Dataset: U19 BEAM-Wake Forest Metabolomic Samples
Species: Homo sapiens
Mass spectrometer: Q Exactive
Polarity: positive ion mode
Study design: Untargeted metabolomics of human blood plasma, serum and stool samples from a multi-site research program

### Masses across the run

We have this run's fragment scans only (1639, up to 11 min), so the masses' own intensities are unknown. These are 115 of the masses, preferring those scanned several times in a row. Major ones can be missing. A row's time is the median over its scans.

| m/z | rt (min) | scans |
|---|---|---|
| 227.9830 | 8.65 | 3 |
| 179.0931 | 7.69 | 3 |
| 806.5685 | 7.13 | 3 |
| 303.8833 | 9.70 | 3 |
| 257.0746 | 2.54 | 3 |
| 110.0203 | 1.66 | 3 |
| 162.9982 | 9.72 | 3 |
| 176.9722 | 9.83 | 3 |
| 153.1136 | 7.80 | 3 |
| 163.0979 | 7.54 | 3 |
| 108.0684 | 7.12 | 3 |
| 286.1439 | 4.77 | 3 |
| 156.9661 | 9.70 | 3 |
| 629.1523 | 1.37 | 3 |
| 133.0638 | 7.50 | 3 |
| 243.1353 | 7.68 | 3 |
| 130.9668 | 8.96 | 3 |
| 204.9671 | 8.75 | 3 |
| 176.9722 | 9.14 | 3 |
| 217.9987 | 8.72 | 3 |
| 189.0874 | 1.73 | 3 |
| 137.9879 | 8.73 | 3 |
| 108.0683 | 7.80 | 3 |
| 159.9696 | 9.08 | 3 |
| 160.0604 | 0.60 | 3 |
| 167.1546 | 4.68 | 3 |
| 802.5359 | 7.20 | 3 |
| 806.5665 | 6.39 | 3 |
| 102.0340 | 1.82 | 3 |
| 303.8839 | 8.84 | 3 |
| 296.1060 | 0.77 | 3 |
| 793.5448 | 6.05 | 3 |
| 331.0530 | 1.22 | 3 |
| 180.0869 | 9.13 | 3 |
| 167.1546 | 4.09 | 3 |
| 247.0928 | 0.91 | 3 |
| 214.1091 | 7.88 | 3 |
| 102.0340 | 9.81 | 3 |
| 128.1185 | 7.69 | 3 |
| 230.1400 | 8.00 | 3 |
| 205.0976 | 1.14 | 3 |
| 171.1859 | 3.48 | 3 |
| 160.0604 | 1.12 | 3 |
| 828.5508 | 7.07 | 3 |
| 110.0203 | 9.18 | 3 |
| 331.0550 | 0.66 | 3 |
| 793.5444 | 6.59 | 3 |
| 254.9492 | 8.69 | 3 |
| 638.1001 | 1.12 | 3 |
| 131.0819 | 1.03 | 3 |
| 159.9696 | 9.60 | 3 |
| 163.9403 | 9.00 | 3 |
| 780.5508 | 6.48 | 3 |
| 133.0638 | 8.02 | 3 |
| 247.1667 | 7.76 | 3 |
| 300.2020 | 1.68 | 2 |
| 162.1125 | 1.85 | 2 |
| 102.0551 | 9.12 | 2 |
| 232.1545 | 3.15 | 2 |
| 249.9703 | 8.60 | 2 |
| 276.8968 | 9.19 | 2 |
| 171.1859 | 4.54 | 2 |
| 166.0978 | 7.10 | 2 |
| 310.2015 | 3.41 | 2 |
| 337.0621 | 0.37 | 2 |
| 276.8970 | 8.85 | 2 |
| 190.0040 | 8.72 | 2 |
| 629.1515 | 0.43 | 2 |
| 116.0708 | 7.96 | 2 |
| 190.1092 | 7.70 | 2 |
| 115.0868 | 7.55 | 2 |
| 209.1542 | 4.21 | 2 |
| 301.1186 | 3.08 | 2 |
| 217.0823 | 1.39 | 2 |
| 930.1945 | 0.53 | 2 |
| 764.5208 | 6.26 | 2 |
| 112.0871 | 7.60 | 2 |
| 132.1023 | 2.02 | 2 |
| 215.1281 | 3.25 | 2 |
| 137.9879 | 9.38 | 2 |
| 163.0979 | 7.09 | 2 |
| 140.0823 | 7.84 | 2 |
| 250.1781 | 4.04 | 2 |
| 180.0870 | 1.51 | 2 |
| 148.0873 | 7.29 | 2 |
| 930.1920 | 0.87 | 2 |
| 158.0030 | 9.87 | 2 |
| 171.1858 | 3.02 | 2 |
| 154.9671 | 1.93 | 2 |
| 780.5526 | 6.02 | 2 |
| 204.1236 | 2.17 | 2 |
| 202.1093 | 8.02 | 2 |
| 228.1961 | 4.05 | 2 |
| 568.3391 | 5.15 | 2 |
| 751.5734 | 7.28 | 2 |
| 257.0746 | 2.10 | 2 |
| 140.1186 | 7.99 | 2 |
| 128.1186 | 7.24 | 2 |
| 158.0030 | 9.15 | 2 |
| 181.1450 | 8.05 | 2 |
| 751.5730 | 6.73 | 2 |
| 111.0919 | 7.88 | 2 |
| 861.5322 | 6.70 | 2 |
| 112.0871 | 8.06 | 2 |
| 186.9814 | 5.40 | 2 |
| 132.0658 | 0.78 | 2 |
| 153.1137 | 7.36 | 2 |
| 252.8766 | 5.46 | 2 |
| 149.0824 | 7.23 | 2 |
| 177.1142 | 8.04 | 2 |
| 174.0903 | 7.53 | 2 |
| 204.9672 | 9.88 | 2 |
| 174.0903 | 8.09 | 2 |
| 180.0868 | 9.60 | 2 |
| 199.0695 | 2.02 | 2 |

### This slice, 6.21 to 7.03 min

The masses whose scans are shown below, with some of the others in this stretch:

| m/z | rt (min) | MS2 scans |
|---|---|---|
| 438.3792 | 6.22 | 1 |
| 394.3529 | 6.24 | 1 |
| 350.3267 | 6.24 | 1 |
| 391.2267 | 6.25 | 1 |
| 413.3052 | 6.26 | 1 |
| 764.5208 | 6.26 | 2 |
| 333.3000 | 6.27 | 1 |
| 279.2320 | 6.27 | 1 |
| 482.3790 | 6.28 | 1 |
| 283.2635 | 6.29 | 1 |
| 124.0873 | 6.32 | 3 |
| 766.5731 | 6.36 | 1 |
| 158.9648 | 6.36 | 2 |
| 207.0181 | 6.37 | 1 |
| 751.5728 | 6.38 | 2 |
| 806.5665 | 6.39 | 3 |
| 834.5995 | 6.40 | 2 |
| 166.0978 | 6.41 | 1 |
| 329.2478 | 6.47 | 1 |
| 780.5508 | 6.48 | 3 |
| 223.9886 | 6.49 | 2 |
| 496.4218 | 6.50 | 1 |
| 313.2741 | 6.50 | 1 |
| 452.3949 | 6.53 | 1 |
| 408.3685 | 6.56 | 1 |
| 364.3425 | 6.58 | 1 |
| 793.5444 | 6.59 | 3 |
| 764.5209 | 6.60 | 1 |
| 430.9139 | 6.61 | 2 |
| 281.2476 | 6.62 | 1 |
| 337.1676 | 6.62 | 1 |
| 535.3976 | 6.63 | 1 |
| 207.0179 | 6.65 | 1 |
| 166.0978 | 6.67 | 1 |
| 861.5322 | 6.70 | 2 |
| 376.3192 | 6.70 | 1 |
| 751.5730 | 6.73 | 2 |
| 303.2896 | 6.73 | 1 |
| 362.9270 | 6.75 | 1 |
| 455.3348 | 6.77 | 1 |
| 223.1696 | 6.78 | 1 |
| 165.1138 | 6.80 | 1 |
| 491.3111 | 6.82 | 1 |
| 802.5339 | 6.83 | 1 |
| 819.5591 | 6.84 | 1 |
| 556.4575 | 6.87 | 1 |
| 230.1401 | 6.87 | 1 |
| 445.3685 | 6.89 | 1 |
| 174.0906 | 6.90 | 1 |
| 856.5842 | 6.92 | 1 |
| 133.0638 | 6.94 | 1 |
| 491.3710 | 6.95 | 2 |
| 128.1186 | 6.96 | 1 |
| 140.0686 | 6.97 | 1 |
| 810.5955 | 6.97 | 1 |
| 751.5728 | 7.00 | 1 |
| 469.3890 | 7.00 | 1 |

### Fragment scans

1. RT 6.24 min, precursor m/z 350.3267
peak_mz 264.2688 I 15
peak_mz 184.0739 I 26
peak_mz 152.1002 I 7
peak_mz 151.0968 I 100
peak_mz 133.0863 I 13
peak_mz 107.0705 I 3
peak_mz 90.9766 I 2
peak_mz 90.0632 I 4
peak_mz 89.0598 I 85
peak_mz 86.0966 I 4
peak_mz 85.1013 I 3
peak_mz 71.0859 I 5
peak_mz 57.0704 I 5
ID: Tentatively 2-[2-(2-tridecoxyethoxy)ethoxy]ethanol, CCCCCCCCCCCCCOCCOCCOCCO or a related isomer (C19H40O4, [M+NH4]+).
Peak assignments: m/z 57.0704 C4H9+ | m/z 71.0859 C5H11+ | m/z 151.0968 C6H15O4+ | m/z 264.2688 C18H34N+

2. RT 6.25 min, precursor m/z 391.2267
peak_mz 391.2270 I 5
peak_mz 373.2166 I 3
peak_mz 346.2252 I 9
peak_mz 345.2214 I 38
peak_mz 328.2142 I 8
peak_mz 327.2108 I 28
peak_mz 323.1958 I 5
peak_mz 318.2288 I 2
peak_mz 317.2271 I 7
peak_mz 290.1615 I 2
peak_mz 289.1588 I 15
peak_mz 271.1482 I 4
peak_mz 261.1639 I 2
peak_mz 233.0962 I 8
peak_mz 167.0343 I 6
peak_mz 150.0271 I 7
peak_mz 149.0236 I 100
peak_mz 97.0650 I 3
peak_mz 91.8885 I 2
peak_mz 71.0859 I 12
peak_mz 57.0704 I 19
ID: Best ion formula, uncertain: C26H31O3+.
Peak assignments: m/z 57.0704 C4H9+ | m/z 71.0859 C5H11+ | m/z 149.0236 C8H5O3+ | m/z 233.0962 C17H13O+ | m/z 271.1482 C21H19+ | m/z 289.1588 C21H21O+ | m/z 317.2271 C24H29+ (C2H2O3 lost) | m/z 327.2108 C25H27+ (CH2O2 + H2O lost) | m/z 345.2214 C25H29O+ (CH2O2 lost) | m/z 391.2270 C26H31O3+ precursor

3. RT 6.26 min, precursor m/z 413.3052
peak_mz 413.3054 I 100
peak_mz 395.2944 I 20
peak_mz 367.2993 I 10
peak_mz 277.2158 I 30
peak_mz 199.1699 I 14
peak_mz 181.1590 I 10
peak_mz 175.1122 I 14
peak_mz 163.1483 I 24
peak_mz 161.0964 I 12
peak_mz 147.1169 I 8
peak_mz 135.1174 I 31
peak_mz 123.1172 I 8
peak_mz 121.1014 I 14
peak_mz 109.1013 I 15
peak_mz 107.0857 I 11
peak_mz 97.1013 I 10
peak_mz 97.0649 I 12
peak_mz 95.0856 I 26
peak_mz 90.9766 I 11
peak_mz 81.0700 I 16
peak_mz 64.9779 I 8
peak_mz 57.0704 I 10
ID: Likely formula C27H40O3 ([M+H]+, ion C27H41O3+).
Peak assignments: m/z 57.0704 C4H9+ | m/z 81.0700 C6H9+ | m/z 95.0856 C7H11+ | m/z 97.0649 C6H9O+ | m/z 97.1013 C7H13+ | m/z 107.0857 C8H11+ | m/z 109.1013 C8H13+ | m/z 121.1014 C9H13+ | m/z 123.1172 C9H15+ | m/z 135.1174 C10H15+ | m/z 147.1169 C11H15+ | m/z 161.0964 C11H13O+ | m/z 163.1483 C12H19+ | m/z 175.1122 C12H15O+ | m/z 181.1590 C12H21O+ | m/z 199.1699 C12H23O2+ | m/z 277.2158 C18H29O2+ | m/z 367.2993 C26H39O+ (CH2O2 lost) | m/z 395.2944 C27H39O2+ (H2O lost) | m/z 413.3054 C27H41O3+ precursor
Structure candidates for C27H40O3 [M+H]+, most likely first: CC(CCCC(C)C1CCC2C3C=CC4=CC(=O)CCC4(C)C3CCC12C)C(=O)O (in silico) (0.15) | COC(=O)CCCCC(C)C1CCC2C3C=CC4=CC(=O)CCC4(C)C3CCC12C (0.04) | not listed (0.81)

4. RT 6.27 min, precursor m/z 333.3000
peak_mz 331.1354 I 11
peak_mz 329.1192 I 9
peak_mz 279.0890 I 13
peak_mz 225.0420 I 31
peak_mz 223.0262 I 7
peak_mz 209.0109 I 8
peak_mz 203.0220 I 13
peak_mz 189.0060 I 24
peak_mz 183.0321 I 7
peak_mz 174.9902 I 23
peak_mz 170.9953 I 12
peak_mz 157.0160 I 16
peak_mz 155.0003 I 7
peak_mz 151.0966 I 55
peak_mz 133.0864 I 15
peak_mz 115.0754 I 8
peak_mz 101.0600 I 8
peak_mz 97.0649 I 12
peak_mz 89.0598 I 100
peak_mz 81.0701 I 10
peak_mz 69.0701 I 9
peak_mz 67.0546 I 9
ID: Tentatively 2-[2-(2-tridecoxyethoxy)ethoxy]ethanol, CCCCCCCCCCCCCOCCOCCOCCO or a related isomer (C19H40O4, [M+H]+). Likely class: Organooxygen compounds.
Peak assignments: m/z 67.0546 C5H7+ | m/z 69.0701 C5H9+ | m/z 81.0701 C6H9+ | m/z 97.0649 C6H9O+ | m/z 101.0600 C5H9O2+ | m/z 115.0754 C6H11O2+ | m/z 151.0966 C6H15O4+

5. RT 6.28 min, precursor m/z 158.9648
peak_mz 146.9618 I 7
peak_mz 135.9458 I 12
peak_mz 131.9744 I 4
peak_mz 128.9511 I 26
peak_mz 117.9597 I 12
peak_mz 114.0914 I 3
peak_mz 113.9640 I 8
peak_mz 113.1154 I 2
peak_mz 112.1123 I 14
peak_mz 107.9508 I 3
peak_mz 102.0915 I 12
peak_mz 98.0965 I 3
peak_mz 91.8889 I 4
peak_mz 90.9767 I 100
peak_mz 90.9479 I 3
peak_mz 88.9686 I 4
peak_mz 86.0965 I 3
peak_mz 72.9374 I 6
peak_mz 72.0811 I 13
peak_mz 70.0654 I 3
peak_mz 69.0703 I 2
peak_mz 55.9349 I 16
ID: Reads as salt cluster ion.

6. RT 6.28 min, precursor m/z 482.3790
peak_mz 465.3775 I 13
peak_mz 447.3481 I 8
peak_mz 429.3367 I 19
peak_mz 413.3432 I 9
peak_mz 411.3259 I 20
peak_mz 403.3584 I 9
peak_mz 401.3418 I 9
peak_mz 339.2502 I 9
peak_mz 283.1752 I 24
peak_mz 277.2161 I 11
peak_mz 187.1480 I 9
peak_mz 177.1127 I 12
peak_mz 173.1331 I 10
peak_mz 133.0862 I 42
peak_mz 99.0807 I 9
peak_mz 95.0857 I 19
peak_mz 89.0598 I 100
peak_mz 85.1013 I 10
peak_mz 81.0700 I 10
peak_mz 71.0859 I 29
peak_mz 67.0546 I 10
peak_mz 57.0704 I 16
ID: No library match. No formula scored well. Small ions: 173.1331 C13H17+, 133.0862 C6H13O3+, 99.0807 C6H11O+, 95.0857 C7H11+, 89.0598 C4H9O2+, 85.1013 C6H13+, 81.0700 C6H9+, 71.0859 C5H11+, 67.0546 C5H7+, 57.0704 C4H9+. Possible markers: 133.0862 (polyethylene glycol unit), 89.0598 (polyethylene glycol unit).

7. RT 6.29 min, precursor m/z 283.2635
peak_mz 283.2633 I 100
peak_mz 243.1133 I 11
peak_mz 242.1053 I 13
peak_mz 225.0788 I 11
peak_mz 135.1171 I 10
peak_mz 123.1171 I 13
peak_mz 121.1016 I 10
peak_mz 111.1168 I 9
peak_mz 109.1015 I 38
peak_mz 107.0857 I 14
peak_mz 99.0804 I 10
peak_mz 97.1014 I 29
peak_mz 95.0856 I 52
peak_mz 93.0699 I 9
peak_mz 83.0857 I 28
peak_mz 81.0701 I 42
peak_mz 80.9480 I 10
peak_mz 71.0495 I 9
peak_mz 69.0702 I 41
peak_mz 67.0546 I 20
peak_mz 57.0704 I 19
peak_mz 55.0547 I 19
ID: Likely formula C18H34O2 ([M+H]+, ion C18H35O2+).
Peak assignments: m/z 55.0547 C4H7+ | m/z 57.0704 C4H9+ | m/z 67.0546 C5H7+ | m/z 69.0702 C5H9+ | m/z 71.0495 C4H7O+ | m/z 81.0701 C6H9+ | m/z 83.0857 C6H11+ | m/z 93.0699 C7H9+ | m/z 95.0856 C7H11+ | m/z 97.1014 C7H13+ | m/z 99.0804 C6H11O+ | m/z 107.0857 C8H11+ | m/z 109.1015 C8H13+ | m/z 111.1168 C8H15+ | m/z 121.1016 C9H13+ | m/z 123.1171 C9H15+ | m/z 135.1171 C10H15+ | m/z 283.2633 C18H35O2+ precursor

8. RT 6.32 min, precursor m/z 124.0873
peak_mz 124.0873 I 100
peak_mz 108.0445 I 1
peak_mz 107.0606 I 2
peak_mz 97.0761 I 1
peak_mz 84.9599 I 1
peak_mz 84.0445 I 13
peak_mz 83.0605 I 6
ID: Best ion formula, uncertain: C6H10N3+.

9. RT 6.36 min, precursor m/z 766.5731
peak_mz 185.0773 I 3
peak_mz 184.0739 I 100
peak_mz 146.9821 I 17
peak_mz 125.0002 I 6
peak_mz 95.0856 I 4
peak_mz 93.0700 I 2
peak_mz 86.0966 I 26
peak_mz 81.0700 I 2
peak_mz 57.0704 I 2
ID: Composition C44H81NO7P+; not identified further. Likely class: Glycerophospholipids.
Peak assignments: m/z 86.0966 C5H12N+ | m/z 95.0856 C7H11+ | m/z 125.0002 C2H6O4P+ | m/z 184.0739 C5H15NO4P+

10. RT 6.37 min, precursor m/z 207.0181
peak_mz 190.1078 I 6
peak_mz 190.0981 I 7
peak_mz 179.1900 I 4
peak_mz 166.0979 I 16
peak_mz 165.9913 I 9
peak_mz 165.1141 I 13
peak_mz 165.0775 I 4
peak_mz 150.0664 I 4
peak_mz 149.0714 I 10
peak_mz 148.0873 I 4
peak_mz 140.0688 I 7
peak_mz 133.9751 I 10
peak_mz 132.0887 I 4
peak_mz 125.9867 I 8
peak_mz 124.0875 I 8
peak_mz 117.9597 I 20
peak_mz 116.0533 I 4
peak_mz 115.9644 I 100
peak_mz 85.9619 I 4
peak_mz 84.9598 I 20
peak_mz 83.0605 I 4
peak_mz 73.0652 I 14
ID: Reads as inorganic or metal-containing ion. A better scan would help confirm this.

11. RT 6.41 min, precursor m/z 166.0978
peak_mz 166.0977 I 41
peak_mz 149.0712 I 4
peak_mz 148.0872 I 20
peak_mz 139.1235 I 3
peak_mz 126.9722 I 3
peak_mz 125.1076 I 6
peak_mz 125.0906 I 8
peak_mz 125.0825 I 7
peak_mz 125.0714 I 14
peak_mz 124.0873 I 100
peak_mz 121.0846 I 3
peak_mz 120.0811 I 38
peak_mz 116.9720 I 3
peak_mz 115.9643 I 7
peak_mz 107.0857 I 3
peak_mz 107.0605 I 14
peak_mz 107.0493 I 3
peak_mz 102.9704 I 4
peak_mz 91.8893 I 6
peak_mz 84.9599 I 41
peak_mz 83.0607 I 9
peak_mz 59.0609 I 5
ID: Likely formula C8H11N3O ([M+H]+, ion C8H12N3O+).
Peak assignments: m/z 59.0609 C2H7N2+ | m/z 83.0607 C4H7N2+ (C4H5NO lost) | m/z 107.0605 C6H7N2+ (C2H5NO lost) | m/z 124.0873 C6H10N3+ (C2H2O lost) | m/z 125.0714 C6H9N2O+ (C2H3N lost) | m/z 148.0872 C8H10N3+ (H2O lost) | m/z 149.0712 C8H9N2O+ (NH3 lost) | m/z 166.0977 C8H12N3O+ precursor

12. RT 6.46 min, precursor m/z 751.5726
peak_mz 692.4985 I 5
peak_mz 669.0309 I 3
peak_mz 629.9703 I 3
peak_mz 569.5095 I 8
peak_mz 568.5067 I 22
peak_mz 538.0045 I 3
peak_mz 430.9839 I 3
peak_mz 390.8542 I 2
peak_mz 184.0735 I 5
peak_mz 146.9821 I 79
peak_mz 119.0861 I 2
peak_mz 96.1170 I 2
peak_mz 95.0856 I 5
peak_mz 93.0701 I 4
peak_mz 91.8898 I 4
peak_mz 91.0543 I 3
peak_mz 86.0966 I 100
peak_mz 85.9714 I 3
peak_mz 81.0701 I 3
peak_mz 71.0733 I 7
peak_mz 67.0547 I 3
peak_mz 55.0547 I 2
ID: Likely formula C41H81N2O6P ([M+Na]+, ion C41H81N2NaO6P+).
Peak assignments: m/z 86.0966 C5H12N+ | m/z 95.0856 C7H11+ | m/z 146.9821 C2H5NaO4P+ | m/z 568.5067 C36H67NNaO2+ | m/z 692.4985 C38H72NNaO6P+ (C3H9N lost)

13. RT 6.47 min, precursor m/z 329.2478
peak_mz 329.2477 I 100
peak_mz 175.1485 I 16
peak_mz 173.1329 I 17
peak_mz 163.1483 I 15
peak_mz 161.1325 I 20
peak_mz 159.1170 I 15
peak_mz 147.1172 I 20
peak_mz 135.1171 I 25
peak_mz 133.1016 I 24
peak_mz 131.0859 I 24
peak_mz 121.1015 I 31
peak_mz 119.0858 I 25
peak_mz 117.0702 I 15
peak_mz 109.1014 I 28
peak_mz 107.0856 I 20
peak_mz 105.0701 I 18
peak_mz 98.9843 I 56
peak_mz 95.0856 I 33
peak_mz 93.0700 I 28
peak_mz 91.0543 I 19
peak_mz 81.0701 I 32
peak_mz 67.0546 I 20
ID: Composition C22H33O2+; not identified further.
Peak assignments: m/z 67.0546 C5H7+ | m/z 81.0701 C6H9+ | m/z 91.0543 C7H7+ | m/z 93.0700 C7H9+ | m/z 95.0856 C7H11+ | m/z 105.0701 C8H9+ | m/z 107.0856 C8H11+ | m/z 109.1014 C8H13+ | m/z 117.0702 C9H9+ | m/z 119.0858 C9H11+ | m/z 121.1015 C9H13+ | m/z 131.0859 C10H11+ | m/z 133.1016 C10H13+ | m/z 135.1171 C10H15+ | m/z 147.1172 C11H15+ | m/z 159.1170 C12H15+ | m/z 161.1325 C12H17+ | m/z 163.1483 C12H19+ | m/z 173.1329 C13H17+ | m/z 175.1485 C13H19+ | m/z 329.2477 C22H33O2+ precursor

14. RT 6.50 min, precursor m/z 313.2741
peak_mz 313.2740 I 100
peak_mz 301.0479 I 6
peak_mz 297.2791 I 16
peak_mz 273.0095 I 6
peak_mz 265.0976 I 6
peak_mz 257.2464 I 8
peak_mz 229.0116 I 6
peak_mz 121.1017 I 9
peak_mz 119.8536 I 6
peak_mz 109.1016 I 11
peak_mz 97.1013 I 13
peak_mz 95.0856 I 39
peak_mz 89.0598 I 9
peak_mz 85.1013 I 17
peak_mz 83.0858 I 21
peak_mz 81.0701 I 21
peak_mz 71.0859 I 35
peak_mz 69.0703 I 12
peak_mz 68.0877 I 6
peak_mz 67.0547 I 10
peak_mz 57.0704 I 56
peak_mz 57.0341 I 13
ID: Probably MG 16:0, C19H38O4, as [M+H-H2O]+.
Peak assignments: m/z 57.0341 C3H5O+ | m/z 57.0704 C4H9+ | m/z 67.0547 C5H7+ | m/z 69.0703 C5H9+ | m/z 71.0859 C5H11+ | m/z 81.0701 C6H9+ | m/z 83.0858 C6H11+ | m/z 85.1013 C6H13+ | m/z 95.0856 C7H11+ | m/z 97.1013 C7H13+ | m/z 109.1016 C8H13+ | m/z 121.1017 C9H13+ | m/z 313.2740 C19H37O3+ precursor

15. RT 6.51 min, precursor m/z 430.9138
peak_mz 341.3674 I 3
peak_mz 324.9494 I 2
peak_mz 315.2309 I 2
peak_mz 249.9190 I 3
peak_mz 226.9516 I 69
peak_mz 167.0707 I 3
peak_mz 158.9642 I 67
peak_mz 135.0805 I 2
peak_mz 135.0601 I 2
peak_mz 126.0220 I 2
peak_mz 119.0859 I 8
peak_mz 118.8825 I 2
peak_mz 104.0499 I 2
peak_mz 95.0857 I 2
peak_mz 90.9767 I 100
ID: Reads as salt cluster ion.

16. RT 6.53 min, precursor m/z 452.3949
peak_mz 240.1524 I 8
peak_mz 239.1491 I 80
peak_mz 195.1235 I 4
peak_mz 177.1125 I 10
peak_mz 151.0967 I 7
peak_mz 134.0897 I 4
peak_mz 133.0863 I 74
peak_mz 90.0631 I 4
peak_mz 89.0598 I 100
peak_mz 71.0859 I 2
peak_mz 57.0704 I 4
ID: Likely CCCCCCCCCCCCCCOCCOCCOCCOCCOCCO or a close isomer (C24H50O6, [M+NH4]+).
Peak assignments: m/z 151.0967 C6H15O4+ | m/z 239.1491 C10H23O6+

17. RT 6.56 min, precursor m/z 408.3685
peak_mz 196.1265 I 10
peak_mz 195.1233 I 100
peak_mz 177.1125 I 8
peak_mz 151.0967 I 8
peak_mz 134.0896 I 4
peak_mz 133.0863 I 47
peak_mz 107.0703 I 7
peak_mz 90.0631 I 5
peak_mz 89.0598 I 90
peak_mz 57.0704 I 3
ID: Tentatively 2-[2-[2-(2-tetradecoxyethoxy)ethoxy]ethoxy]ethanol, CCCCCCCCCCCCCCOCCOCCOCCOCCO or a related isomer (C22H46O5, [M+NH4]+). Likely class: Organooxygen compounds.
Peak assignments: m/z 107.0703 C4H11O3+ | m/z 151.0967 C6H15O4+ | m/z 195.1233 C8H19O5+

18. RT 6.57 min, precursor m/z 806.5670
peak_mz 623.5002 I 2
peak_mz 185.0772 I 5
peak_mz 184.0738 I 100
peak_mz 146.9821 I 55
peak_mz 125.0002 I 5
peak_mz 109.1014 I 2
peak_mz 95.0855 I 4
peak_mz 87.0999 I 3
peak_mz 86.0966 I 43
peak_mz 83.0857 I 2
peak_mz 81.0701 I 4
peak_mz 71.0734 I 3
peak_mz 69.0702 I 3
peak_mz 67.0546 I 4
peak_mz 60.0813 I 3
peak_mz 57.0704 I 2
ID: Probably PC 38:6, C46H80NO8P, as [M+H]+.
Peak assignments: m/z 81.0701 C6H9+ | m/z 86.0966 C5H12N+ | m/z 95.0855 C7H11+ | m/z 125.0002 C2H6O4P+ | m/z 184.0738 C5H15NO4P+

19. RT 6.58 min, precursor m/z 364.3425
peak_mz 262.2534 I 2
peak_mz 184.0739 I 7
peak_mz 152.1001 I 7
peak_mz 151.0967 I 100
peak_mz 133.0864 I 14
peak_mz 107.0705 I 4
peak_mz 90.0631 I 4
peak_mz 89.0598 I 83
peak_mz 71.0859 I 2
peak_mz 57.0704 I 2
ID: Tentatively 2-[2-(2-tetradecoxyethoxy)ethoxy]ethanol, CCCCCCCCCCCCCCOCCOCCOCCO or a related isomer (C20H42O4, [M+NH4]+).
Peak assignments: m/z 151.0967 C6H15O4+

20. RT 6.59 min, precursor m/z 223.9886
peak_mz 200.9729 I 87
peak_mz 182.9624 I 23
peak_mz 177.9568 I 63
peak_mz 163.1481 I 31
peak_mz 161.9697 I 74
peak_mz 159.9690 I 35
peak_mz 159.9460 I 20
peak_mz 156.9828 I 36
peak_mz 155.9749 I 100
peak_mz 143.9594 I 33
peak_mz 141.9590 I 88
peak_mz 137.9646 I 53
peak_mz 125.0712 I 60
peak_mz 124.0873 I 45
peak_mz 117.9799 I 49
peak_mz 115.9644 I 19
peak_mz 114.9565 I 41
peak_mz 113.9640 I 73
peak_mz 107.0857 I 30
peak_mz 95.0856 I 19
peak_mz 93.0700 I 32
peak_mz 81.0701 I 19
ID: Reads as inorganic or metal-containing ion.

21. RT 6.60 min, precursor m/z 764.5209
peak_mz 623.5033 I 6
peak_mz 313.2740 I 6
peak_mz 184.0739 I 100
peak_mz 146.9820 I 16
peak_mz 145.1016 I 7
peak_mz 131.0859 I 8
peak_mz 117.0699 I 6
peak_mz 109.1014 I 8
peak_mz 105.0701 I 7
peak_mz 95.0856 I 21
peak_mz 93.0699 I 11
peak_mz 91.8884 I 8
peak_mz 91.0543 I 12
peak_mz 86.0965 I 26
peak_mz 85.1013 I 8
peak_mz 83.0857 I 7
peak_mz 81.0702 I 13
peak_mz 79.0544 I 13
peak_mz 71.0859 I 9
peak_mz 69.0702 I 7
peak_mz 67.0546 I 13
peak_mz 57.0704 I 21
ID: Best ion formula, uncertain: C43H75NO8P+.
Peak assignments: m/z 57.0704 C4H9+ | m/z 67.0546 C5H7+ | m/z 69.0702 C5H9+ | m/z 71.0859 C5H11+ | m/z 79.0544 C6H7+ | m/z 81.0702 C6H9+ | m/z 83.0857 C6H11+ | m/z 85.1013 C6H13+ | m/z 86.0965 C5H12N+ | m/z 91.0543 C7H7+ | m/z 93.0699 C7H9+ | m/z 95.0856 C7H11+ | m/z 105.0701 C8H9+ | m/z 109.1014 C8H13+ | m/z 117.0699 C9H9+ | m/z 131.0859 C10H11+ | m/z 145.1016 C11H13+ | m/z 184.0739 C5H15NO4P+ | m/z 313.2740 C19H37O3+

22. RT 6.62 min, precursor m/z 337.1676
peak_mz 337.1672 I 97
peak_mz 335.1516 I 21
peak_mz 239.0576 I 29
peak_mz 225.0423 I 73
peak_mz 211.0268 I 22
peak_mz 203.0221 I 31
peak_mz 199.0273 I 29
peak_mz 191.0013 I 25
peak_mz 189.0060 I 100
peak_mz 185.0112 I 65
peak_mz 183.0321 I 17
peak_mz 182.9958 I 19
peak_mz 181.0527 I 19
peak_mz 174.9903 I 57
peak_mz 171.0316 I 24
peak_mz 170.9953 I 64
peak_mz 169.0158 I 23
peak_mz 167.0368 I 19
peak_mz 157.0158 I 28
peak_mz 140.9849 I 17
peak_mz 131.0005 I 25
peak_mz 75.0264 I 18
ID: Reads as metal adduct ion.

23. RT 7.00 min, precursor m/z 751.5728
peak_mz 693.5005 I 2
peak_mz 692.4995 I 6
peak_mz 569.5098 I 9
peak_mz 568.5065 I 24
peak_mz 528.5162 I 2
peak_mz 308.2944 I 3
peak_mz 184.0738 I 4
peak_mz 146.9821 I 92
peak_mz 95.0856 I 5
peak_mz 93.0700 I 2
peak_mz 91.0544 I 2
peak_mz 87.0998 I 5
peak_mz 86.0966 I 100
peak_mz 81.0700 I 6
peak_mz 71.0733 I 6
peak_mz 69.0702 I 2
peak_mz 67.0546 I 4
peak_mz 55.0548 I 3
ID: Likely formula C41H81N2O6P ([M+Na]+, ion C41H81N2NaO6P+). Likely class: Sphingolipids.
Peak assignments: m/z 81.0700 C6H9+ | m/z 86.0966 C5H12N+ | m/z 95.0856 C7H11+ | m/z 146.9821 C2H5NaO4P+ | m/z 568.5065 C36H67NNaO2+ | m/z 692.4995 C38H72NNaO6P+ (C3H9N lost)

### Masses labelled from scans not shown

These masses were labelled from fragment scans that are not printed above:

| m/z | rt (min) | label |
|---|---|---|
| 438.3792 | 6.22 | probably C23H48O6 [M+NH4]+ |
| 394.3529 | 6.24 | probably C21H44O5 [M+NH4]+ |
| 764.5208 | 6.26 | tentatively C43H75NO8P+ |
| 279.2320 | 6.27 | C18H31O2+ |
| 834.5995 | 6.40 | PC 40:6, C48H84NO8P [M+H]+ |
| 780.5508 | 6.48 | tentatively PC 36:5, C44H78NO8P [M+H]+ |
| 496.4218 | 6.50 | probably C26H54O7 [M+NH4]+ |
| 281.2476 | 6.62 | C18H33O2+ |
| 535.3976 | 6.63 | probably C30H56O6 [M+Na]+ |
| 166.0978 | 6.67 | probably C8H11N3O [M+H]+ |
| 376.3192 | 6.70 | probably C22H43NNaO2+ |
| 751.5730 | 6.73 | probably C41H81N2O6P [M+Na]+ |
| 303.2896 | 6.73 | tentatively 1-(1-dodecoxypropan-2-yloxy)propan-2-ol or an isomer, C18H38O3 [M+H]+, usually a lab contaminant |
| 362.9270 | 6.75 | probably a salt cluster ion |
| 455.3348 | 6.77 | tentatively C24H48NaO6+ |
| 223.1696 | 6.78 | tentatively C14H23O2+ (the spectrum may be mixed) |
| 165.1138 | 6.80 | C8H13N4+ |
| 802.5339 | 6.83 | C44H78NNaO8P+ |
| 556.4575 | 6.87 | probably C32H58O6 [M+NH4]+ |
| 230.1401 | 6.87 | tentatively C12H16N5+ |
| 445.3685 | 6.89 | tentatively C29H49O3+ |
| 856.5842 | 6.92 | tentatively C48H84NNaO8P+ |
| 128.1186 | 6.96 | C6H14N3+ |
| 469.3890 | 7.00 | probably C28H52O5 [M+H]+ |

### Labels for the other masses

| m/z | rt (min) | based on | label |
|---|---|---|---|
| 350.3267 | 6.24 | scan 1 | tentatively 2-[2-(2-tridecoxyethoxy)ethoxy]ethanol or an isomer, C19H40O4 [M+NH4]+, usually a lab contaminant |
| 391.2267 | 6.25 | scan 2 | tentatively C26H31O3+ |
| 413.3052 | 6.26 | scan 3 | probably C27H40O3 [M+H]+ |
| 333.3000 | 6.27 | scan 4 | tentatively 2-[2-(2-tridecoxyethoxy)ethoxy]ethanol or an isomer, C19H40O4 [M+H]+, usually a lab contaminant |
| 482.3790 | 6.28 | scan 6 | no label |
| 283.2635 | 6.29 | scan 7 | probably C18H34O2 [M+H]+ |
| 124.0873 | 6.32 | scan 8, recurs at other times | tentatively C6H10N3+ (perhaps background, or a peak's tail) |
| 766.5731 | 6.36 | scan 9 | C44H81NO7P+ |
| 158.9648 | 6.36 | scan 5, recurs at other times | probably a salt cluster ion (perhaps background, or a peak's tail) |
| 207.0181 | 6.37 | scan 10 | probably an inorganic or metal-containing ion |
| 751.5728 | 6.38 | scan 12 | probably C41H81N2O6P [M+Na]+ |
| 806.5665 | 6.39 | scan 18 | likely PC 38:6, C46H80NO8P [M+H]+ |
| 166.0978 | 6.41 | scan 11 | probably C8H11N3O [M+H]+ |
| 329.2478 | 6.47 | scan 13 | C22H33O2+ |
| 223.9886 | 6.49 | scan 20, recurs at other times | probably an inorganic or metal-containing ion (perhaps background, or a peak's tail) |
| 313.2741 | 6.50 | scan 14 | likely MG 16:0, C19H38O4 [M+H-H2O]+ |
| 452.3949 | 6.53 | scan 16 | likely CCCCCCCCCCCCCCOCCOCCOCCOCCOCCO or an isomer, C24H50O6 [M+NH4]+, usually a lab contaminant |
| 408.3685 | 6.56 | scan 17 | tentatively 2-[2-[2-(2-tetradecoxyethoxy)ethoxy]ethoxy]ethanol or an isomer, C22H46O5 [M+NH4]+, usually a lab contaminant |
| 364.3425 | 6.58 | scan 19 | tentatively 2-[2-(2-tetradecoxyethoxy)ethoxy]ethanol or an isomer, C20H42O4 [M+NH4]+, usually a lab contaminant |
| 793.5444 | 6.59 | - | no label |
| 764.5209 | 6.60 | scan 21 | tentatively C43H75NO8P+ |
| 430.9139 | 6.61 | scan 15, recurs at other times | probably a salt cluster ion (perhaps background, or a peak's tail) |
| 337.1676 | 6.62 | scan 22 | probably a metal adduct ion |
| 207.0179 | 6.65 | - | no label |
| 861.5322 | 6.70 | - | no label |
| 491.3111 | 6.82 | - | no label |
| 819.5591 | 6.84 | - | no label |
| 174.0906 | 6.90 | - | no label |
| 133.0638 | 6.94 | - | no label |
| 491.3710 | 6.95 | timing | probably [M+Na]+ of the molecule that gives 469.3890 (C28H52O5) |
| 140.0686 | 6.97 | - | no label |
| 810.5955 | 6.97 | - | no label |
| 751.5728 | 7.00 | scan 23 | probably C41H81N2O6P [M+Na]+ |

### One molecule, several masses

- At 7.00 min, 2 masses probably come from one molecule, C28H52O5: 469.3890 [M+H]+ and 491.3710 [M+Na]+.